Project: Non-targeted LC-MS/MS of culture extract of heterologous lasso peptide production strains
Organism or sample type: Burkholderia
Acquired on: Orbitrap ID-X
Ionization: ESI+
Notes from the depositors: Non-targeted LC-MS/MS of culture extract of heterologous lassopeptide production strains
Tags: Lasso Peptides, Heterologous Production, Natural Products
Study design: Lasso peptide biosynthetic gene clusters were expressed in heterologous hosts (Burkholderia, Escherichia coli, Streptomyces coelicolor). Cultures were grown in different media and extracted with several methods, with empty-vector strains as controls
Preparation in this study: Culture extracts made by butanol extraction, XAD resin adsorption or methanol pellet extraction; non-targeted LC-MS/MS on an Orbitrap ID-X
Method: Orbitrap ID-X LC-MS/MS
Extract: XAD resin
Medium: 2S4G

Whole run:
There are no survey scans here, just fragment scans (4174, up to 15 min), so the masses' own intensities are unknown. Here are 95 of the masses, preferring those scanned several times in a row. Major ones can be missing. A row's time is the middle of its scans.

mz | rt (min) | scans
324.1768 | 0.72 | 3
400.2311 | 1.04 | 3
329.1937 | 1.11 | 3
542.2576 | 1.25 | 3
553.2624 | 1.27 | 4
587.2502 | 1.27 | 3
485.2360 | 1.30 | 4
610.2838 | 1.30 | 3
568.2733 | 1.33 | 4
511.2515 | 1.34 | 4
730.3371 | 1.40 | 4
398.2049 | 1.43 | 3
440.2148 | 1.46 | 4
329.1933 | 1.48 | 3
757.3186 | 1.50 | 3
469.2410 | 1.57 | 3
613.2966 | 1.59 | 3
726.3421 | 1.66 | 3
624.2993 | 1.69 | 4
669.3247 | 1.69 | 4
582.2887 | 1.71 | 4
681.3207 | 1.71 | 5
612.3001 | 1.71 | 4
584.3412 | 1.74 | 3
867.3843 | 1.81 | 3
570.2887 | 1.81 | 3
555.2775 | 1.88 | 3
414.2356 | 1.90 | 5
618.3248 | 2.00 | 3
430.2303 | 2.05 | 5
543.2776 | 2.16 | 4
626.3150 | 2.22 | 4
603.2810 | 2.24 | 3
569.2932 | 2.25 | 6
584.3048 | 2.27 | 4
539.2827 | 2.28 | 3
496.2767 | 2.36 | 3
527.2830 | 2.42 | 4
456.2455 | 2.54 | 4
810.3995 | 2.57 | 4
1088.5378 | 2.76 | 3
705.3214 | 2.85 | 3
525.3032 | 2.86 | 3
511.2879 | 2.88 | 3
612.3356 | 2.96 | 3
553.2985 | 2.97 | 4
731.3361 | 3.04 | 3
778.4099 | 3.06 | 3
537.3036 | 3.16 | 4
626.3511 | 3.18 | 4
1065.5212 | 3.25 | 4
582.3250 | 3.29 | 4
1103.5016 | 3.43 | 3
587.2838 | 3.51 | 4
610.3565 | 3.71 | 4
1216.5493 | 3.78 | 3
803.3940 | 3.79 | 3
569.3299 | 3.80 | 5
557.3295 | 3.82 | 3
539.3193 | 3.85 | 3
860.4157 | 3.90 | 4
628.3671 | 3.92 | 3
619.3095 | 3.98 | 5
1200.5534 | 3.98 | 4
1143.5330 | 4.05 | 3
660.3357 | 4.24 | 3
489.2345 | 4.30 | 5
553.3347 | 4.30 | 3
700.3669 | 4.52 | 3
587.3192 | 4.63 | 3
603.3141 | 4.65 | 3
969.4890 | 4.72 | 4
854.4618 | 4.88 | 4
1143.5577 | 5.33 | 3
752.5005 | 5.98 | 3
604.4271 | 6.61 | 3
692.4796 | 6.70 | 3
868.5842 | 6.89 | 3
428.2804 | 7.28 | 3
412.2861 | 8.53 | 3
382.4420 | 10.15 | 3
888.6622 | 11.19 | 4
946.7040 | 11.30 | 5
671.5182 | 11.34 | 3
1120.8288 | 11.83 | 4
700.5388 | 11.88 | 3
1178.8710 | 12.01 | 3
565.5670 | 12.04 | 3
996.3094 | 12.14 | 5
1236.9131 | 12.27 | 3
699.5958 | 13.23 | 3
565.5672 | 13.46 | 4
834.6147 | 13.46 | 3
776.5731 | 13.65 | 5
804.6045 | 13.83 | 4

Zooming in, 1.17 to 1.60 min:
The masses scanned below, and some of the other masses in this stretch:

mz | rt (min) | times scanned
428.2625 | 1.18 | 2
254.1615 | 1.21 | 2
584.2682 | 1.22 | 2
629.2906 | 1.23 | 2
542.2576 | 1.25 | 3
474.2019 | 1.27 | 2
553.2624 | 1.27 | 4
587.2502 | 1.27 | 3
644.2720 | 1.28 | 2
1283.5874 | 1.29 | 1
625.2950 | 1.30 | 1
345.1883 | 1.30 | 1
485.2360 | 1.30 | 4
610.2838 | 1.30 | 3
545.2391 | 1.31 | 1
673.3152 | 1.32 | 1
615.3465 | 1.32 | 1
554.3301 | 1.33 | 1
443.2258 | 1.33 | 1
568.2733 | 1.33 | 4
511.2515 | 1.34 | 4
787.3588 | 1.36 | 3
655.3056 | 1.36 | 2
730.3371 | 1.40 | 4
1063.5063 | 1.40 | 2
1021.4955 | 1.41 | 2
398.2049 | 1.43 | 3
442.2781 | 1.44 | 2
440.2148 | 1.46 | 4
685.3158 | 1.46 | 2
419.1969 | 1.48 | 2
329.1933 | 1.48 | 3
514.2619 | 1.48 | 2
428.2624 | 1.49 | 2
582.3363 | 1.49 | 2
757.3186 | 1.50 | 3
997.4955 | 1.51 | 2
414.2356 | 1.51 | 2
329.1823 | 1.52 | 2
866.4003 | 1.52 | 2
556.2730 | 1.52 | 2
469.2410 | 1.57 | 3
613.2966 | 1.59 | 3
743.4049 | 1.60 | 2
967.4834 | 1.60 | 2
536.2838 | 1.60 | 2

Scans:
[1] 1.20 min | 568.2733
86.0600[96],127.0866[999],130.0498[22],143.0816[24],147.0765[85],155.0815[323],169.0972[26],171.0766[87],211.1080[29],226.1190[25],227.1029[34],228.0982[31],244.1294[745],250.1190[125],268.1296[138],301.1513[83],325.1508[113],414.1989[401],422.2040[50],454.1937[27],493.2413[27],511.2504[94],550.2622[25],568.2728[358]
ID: Likely formula C24H37N7O9 ([M+H]+, ion C24H38N7O9+). Likely class: Polypeptides.
Assigned peaks:
568.2728 C24H38N7O9+ precursor
511.2504 C22H35N6O8+ loss of C2H3NO
422.2040 C19H28N5O6+
414.1989 C17H28N5O7+
301.1513 C12H21N4O5+
250.1190 C12H16N3O3+
244.1294 C10H18N3O4+
171.0766 C7H11N2O3+
147.0765 C5H11N2O3+
86.0600 C4H8NO+

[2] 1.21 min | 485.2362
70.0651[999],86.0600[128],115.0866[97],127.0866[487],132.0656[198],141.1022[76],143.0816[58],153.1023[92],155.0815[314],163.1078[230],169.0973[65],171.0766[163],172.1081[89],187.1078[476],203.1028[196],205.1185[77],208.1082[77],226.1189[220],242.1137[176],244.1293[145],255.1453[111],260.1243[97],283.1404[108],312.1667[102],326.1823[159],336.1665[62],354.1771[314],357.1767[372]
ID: Likely formula C20H32N6O8 ([M+H]+, ion C20H33N6O8+).
Assigned peaks:
357.1767 C15H25N4O6+
354.1771 C15H24N5O5+
283.1404 C12H19N4O4+
260.1243 C10H18N3O5+
255.1453 C11H19N4O3+
244.1293 C10H18N3O4+
242.1137 C10H16N3O4+
226.1189 C10H16N3O3+
208.1082 C10H14N3O2+
205.1185 C8H17N2O4+
203.1028 C8H15N2O4+
187.1078 C8H15N2O3+
172.1081 C7H14N3O2+
171.0766 C7H11N2O3+
169.0973 C8H13N2O2+
163.1078 C6H15N2O3+
153.1023 C8H13N2O+
143.0816 C6H11N2O2+
141.1022 C7H13N2O+
132.0656 C5H10NO3+
115.0866 C5H11N2O+
86.0600 C4H8NO+
70.0651 C4H8N+

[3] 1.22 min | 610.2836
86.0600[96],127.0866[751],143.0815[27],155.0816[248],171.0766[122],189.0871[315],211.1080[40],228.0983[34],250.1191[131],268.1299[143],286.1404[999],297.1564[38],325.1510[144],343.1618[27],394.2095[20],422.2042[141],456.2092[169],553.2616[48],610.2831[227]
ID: [M+H]+ of C26H39N7O10; a weak lead is NCC(=O)N1CCCC1C(=O)N1CC(O)CC1C(=O)NCC(=O)N1CCCC1C(=O)N1CC(O)CC1C(=O)NCC(=O)O or something close to it.
Assigned peaks:
610.2831 C26H40N7O10+ precursor
553.2616 C24H37N6O9+ loss of C2H3NO
456.2092 C19H30N5O8+
325.1510 C14H21N4O5+
250.1191 C12H16N3O3+
211.1080 C10H15N2O3+
189.0871 C7H13N2O4+
171.0766 C7H11N2O3+
86.0600 C4H8NO+

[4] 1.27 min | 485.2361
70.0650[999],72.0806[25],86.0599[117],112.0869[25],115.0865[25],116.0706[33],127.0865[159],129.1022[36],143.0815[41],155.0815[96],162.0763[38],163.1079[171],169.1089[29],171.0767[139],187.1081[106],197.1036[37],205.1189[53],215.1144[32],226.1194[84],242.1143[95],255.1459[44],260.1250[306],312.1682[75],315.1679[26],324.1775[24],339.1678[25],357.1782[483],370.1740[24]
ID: Likely formula C20H32N6O8 ([M+H]+, ion C20H33N6O8+).
Assigned peaks:
260.1250 C10H18N3O5+
255.1459 C11H19N4O3+
242.1143 C10H16N3O4+
226.1194 C10H16N3O3+
187.1081 C8H15N2O3+
171.0767 C7H11N2O3+
163.1079 C6H15N2O3+
143.0815 C6H11N2O2+
86.0599 C4H8NO+
70.0650 C4H8N+

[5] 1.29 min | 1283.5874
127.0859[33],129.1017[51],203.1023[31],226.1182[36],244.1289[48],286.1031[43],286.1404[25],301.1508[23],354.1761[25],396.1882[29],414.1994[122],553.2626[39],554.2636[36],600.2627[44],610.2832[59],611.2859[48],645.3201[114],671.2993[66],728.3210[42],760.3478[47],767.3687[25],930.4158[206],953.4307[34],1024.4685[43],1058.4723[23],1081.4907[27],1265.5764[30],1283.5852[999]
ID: Precursor loses H2O to 1265.5764. No confident formula. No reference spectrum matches.

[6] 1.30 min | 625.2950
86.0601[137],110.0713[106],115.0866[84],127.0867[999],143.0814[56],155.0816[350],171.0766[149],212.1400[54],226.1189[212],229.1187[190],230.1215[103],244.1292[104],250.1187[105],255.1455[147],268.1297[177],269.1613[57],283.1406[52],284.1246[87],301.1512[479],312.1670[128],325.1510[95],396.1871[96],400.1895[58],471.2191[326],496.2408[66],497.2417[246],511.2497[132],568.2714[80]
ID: [M+H]+ of C26H40N8O10; a weak lead is NCC(=O)N1CCCC1C(=O)N1CC(O)CC1C(=O)NCC(=O)N1CCCC1C(=O)NC(CCC(N)=O)C(=O)NCC(=O)O or something close to it. Likely class: Polypeptides.
Assigned peaks:
568.2714 C24H38N7O9+ loss of C2H3NO
511.2497 C22H35N6O8+
496.2408 C22H34N5O8+
471.2191 C19H31N6O8+
312.1670 C13H22N5O4+
269.1613 C12H21N4O3+
255.1455 C11H19N4O3+
250.1187 C12H16N3O3+
244.1292 C10H18N3O4+
229.1187 C10H17N2O4+
226.1189 C10H16N3O3+
212.1400 C10H18N3O2+
171.0766 C7H11N2O3+
143.0814 C6H11N2O2+
115.0866 C5H11N2O+
110.0713 C5H8N3+
86.0601 C4H8NO+

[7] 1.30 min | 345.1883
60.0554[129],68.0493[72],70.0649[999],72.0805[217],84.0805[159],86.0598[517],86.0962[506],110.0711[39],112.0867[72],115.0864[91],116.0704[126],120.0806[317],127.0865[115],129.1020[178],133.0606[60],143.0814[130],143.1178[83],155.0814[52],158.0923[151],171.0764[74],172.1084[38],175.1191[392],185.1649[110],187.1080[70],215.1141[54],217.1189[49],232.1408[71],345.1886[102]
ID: Ion formula probably C13H25N6O5+.
Assigned peaks:
345.1886 C13H25N6O5+ precursor
232.1408 C8H18N5O3+
215.1141 C8H15N4O3+
187.1080 C8H15N2O3+
185.1649 C10H21N2O+
175.1191 C6H15N4O2+
171.0764 C7H11N2O3+
158.0923 C6H12N3O2+
143.1178 C7H15N2O+
143.0814 C6H11N2O2+
133.0606 C4H9N2O3+
129.1020 C6H13N2O+
120.0806 C8H10N+
116.0704 C5H10NO2+
115.0864 C5H11N2O+
112.0867 C5H10N3+
86.0962 C5H12N+
86.0598 C4H8NO+
84.0805 C5H10N+
72.0805 C4H10N+
70.0649 C4H8N+
68.0493 C4H6N+

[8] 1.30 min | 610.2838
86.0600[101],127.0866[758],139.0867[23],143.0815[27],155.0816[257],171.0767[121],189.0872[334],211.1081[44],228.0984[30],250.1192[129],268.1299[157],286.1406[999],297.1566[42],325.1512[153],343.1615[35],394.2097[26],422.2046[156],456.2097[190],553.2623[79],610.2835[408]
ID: [M+H]+ of C26H39N7O10; a weak lead is NCC(=O)N1CCCC1C(=O)N1CC(O)CC1C(=O)NCC(=O)N1CCCC1C(=O)N1CC(O)CC1C(=O)NCC(=O)O or something close to it.
Assigned peaks:
610.2835 C26H40N7O10+ precursor
553.2623 C24H37N6O9+ loss of C2H3NO
456.2097 C19H30N5O8+
422.2046 C19H28N5O6+
325.1512 C14H21N4O5+
297.1566 C13H21N4O4+
250.1192 C12H16N3O3+
211.1081 C10H15N2O3+
189.0872 C7H13N2O4+
171.0767 C7H11N2O3+
86.0600 C4H8NO+

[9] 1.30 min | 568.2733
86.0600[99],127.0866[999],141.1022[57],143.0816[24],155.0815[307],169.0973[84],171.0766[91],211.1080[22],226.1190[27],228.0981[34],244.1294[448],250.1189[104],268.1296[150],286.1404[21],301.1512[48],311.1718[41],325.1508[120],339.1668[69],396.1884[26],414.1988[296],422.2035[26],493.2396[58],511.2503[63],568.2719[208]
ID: Likely formula C24H37N7O9 ([M+H]+, ion C24H38N7O9+). Likely class: Polypeptides.
Assigned peaks:
568.2719 C24H38N7O9+ precursor
511.2503 C22H35N6O8+ loss of C2H3NO
493.2396 C22H33N6O7+ loss of C2H5NO2
414.1988 C17H28N5O7+
339.1668 C15H23N4O5+
311.1718 C14H23N4O4+
301.1512 C12H21N4O5+
250.1189 C12H16N3O3+
244.1294 C10H18N3O4+
171.0766 C7H11N2O3+
169.0973 C8H13N2O2+
141.1022 C7H13N2O+
86.0600 C4H8NO+

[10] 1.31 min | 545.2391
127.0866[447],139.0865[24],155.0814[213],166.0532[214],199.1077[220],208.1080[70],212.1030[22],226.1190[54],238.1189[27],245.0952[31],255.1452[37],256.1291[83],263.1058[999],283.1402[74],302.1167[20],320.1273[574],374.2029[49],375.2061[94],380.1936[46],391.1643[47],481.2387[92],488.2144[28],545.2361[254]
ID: Tentative formulas, best first: C30H33N4O6+, score 0.09. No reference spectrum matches.

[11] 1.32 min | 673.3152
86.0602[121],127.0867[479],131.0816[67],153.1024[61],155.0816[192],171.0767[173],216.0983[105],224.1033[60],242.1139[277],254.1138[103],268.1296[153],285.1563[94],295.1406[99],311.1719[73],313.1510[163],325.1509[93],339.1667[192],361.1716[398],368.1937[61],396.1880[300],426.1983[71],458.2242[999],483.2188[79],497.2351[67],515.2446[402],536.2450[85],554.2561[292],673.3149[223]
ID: Small ions: 171.0767 C7H11N2O3+, 153.1024 C8H13N2O+, 131.0816 C5H11N2O2+, 86.0602 C4H8NO+. Tentative formulas, best first: C26H49N4O16+, score 0.19. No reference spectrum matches.

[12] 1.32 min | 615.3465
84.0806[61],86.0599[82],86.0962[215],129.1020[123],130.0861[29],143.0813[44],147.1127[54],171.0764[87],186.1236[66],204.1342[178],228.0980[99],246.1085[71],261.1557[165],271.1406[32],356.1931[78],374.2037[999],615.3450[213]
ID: Small ions: 171.0764 C7H11N2O3+, 147.1127 C6H15N2O2+, 86.0962 C5H12N+, 86.0599 C4H8NO+, 84.0806 C5H10N+. Possible markers: 86.0962 (leucine or isoleucine immonium). No confident formula. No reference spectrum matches.

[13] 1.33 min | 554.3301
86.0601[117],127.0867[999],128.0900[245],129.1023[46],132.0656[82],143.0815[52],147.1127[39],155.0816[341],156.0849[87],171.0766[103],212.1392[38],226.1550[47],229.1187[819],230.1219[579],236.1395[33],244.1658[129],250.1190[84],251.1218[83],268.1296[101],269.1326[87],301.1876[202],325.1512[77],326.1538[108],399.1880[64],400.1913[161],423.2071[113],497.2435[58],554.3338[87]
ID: Small ions: 171.0766 C7H11N2O3+, 143.0815 C6H11N2O2+, 132.0656 C5H10NO3+, 86.0601 C4H8NO+. No confident formula. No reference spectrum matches.

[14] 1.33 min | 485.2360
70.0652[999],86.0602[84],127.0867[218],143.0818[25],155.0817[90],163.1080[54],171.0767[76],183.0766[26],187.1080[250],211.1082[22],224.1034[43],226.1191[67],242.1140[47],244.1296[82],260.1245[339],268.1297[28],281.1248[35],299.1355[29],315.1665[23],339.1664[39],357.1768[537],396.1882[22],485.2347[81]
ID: Likely formula C20H32N6O8 ([M+H]+, ion C20H33N6O8+).
Assigned peaks:
485.2347 C20H33N6O8+ precursor
357.1768 C15H25N4O6+
260.1245 C10H18N3O5+
244.1296 C10H18N3O4+
242.1140 C10H16N3O4+
226.1191 C10H16N3O3+
224.1034 C10H14N3O3+
187.1080 C8H15N2O3+
171.0767 C7H11N2O3+
163.1080 C6H15N2O3+
86.0602 C4H8NO+
70.0652 C4H8N+

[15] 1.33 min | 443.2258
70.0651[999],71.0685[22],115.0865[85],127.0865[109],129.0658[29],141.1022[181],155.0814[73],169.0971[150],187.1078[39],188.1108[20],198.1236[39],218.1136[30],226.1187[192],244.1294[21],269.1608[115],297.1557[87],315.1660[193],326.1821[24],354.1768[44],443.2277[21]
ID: Likely formula C18H30N6O7 ([M+H]+, ion C18H31N6O7+).
Assigned peaks:
443.2277 C18H31N6O7+ precursor
354.1768 C15H24N5O5+ loss of C3H7NO2
315.1660 C13H23N4O5+
297.1557 C13H21N4O4+
226.1187 C10H16N3O3+
169.0971 C8H13N2O2+
141.1022 C7H13N2O+
115.0865 C5H11N2O+
70.0651 C4H8N+
Ranked candidates for C18H30N6O7 [M+H]+:
CC(N)C(=O)NCC(=O)N1CCCC1C(=O)NC(C)C(=O)NCC(=O)NC(C)C(=O)O (in silico): 0.13
not listed: 0.87

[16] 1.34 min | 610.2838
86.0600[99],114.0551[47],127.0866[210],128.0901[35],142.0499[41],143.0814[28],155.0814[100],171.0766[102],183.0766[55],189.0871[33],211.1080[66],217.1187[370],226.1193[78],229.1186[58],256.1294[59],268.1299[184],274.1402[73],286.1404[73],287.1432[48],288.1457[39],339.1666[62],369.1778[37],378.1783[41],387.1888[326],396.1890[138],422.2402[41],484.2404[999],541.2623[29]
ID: Ion formula probably C26H40N7O10+.
Assigned peaks:
484.2404 C21H34N5O8+
396.1890 C17H26N5O6+
387.1888 C16H27N4O7+
378.1783 C17H24N5O5+
287.1432 C21H19O+
256.1294 C11H18N3O4+
229.1186 C10H17N2O4+
226.1193 C10H16N3O3+
217.1187 C9H17N2O4+
211.1080 C10H15N2O3+
183.0766 C8H11N2O3+
171.0766 C7H11N2O3+
142.0499 C6H8NO3+
114.0551 C5H8NO2+
86.0600 C4H8NO+
Ranked candidates for C26H39N7O10 [M+H]+:
NCC(=O)N1CCCC1C(=O)N1CC(O)CC1C(=O)NCC(=O)N1CCCC1C(=O)N1CC(O)CC1C(=O)NCC(=O)O: 0.14
not listed: 0.86

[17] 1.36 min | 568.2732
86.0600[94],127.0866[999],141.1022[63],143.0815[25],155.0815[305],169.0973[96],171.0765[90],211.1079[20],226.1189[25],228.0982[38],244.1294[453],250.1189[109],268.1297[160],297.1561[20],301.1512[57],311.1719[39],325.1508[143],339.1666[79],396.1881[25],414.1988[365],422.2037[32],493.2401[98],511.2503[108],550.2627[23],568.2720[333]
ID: Likely formula C24H37N7O9 ([M+H]+, ion C24H38N7O9+).
Assigned peaks:
568.2720 C24H38N7O9+ precursor
511.2503 C22H35N6O8+ loss of C2H3NO
493.2401 C22H33N6O7+ loss of C2H5NO2
414.1988 C17H28N5O7+
301.1512 C12H21N4O5+
250.1189 C12H16N3O3+
244.1294 C10H18N3O4+
171.0765 C7H11N2O3+
169.0973 C8H13N2O2+
141.1022 C7H13N2O+
86.0600 C4H8NO+

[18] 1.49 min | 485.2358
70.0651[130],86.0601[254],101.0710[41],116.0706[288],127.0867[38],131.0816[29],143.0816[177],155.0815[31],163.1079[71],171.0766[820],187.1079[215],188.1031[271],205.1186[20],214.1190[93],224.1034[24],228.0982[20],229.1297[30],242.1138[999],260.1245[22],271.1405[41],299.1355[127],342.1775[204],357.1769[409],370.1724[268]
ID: Likely formula C20H32N6O8 ([M+H]+, ion C20H33N6O8+).
Assigned peaks:
370.1724 C15H24N5O6+
357.1769 C15H25N4O6+
342.1775 C14H24N5O5+
299.1355 C12H19N4O5+
271.1405 C11H19N4O4+
242.1138 C10H16N3O4+
214.1190 C9H16N3O3+
188.1031 C7H14N3O3+
187.1079 C8H15N2O3+
171.0766 C7H11N2O3+
163.1079 C6H15N2O3+
143.0816 C6H11N2O2+
116.0706 C5H10NO2+
101.0710 C4H9N2O+
86.0601 C4H8NO+
70.0651 C4H8N+

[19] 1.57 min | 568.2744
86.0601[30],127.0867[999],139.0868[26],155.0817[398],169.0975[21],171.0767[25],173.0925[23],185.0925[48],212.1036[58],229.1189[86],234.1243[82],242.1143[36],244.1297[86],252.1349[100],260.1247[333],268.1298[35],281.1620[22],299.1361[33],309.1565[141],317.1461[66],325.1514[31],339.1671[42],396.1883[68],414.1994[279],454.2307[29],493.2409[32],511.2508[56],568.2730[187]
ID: Ion formula probably C24H38N7O9+.
Assigned peaks:
568.2730 C24H38N7O9+ precursor
511.2508 C22H35N6O8+ loss of C2H3NO
414.1994 C17H28N5O7+
396.1883 C17H26N5O6+
339.1671 C15H23N4O5+
317.1461 C12H21N4O6+
309.1565 C14H21N4O4+
252.1349 C12H18N3O3+
234.1243 C12H16N3O2+
212.1036 C9H14N3O3+
185.0925 C8H13N2O3+
Ranked candidates for C24H37N7O9 [M+H]+:
CC(NC(=O)C1CCCN1C(=O)CN)C(=O)NCC(=O)N1CCCC1C(=O)N1CC(O)CC1C(=O)NCC(=O)O: 0.14
not listed: 0.86

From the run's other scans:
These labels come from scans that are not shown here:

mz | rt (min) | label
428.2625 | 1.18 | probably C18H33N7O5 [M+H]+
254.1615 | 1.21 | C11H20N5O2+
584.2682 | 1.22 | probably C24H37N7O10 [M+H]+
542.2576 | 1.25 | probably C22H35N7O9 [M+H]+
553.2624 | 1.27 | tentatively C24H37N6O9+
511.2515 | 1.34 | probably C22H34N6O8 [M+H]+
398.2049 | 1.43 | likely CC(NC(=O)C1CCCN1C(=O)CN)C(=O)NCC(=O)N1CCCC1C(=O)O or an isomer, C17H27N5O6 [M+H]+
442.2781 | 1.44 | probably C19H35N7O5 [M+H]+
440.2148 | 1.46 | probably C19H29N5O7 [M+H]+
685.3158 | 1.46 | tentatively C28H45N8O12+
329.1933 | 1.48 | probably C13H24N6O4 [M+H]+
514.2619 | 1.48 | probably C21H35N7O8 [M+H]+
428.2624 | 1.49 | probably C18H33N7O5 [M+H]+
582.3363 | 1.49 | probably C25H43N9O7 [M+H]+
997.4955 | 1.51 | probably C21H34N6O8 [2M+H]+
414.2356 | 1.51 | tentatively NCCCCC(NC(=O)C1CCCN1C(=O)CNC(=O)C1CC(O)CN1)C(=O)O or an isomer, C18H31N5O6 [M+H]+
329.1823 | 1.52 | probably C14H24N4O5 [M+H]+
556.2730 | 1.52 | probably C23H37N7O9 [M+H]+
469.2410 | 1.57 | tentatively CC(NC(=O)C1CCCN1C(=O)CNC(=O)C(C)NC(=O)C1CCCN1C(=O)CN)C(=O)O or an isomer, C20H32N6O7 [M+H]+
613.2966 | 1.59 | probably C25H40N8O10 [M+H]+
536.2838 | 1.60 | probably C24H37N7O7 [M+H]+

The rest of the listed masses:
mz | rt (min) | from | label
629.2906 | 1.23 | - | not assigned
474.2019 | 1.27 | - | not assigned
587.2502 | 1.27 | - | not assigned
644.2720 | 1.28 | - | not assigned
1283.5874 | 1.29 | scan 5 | not assigned
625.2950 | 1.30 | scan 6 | tentatively NCC(=O)N1CCCC1C(=O)N1CC(O)CC1C(=O)NCC(=O)N1CCCC1C(=O)NC(CCC(N)=O)C(=O)NCC(=O)O or an isomer, C26H40N8O10 [M+H]+
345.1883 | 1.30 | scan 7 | tentatively C13H25N6O5+
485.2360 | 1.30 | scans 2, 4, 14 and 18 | probably C20H32N6O8 [M+H]+
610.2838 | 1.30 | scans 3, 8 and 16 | tentatively NCC(=O)N1CCCC1C(=O)N1CC(O)CC1C(=O)NCC(=O)N1CCCC1C(=O)N1CC(O)CC1C(=O)NCC(=O)O or an isomer, C26H39N7O10 [M+H]+
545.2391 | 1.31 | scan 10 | not assigned
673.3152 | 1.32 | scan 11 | not assigned
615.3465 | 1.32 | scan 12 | not assigned
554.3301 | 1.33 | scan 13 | not assigned
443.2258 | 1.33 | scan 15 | probably C18H30N6O7 [M+H]+
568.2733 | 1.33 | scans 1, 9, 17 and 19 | probably C24H37N7O9 [M+H]+
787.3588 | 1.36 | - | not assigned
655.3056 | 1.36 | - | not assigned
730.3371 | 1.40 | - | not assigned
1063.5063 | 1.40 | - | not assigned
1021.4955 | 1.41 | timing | probably [2M+H]+ of the molecule that gives 511.2515 (C22H34N6O8)
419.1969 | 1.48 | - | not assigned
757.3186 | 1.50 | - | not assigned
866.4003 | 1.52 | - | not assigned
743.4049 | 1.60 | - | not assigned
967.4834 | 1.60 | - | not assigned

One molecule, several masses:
- At 1.34 min, 2 masses probably come from one molecule, C22H34N6O8: 511.2515 [M+H]+ and 1021.4955 [2M+H]+.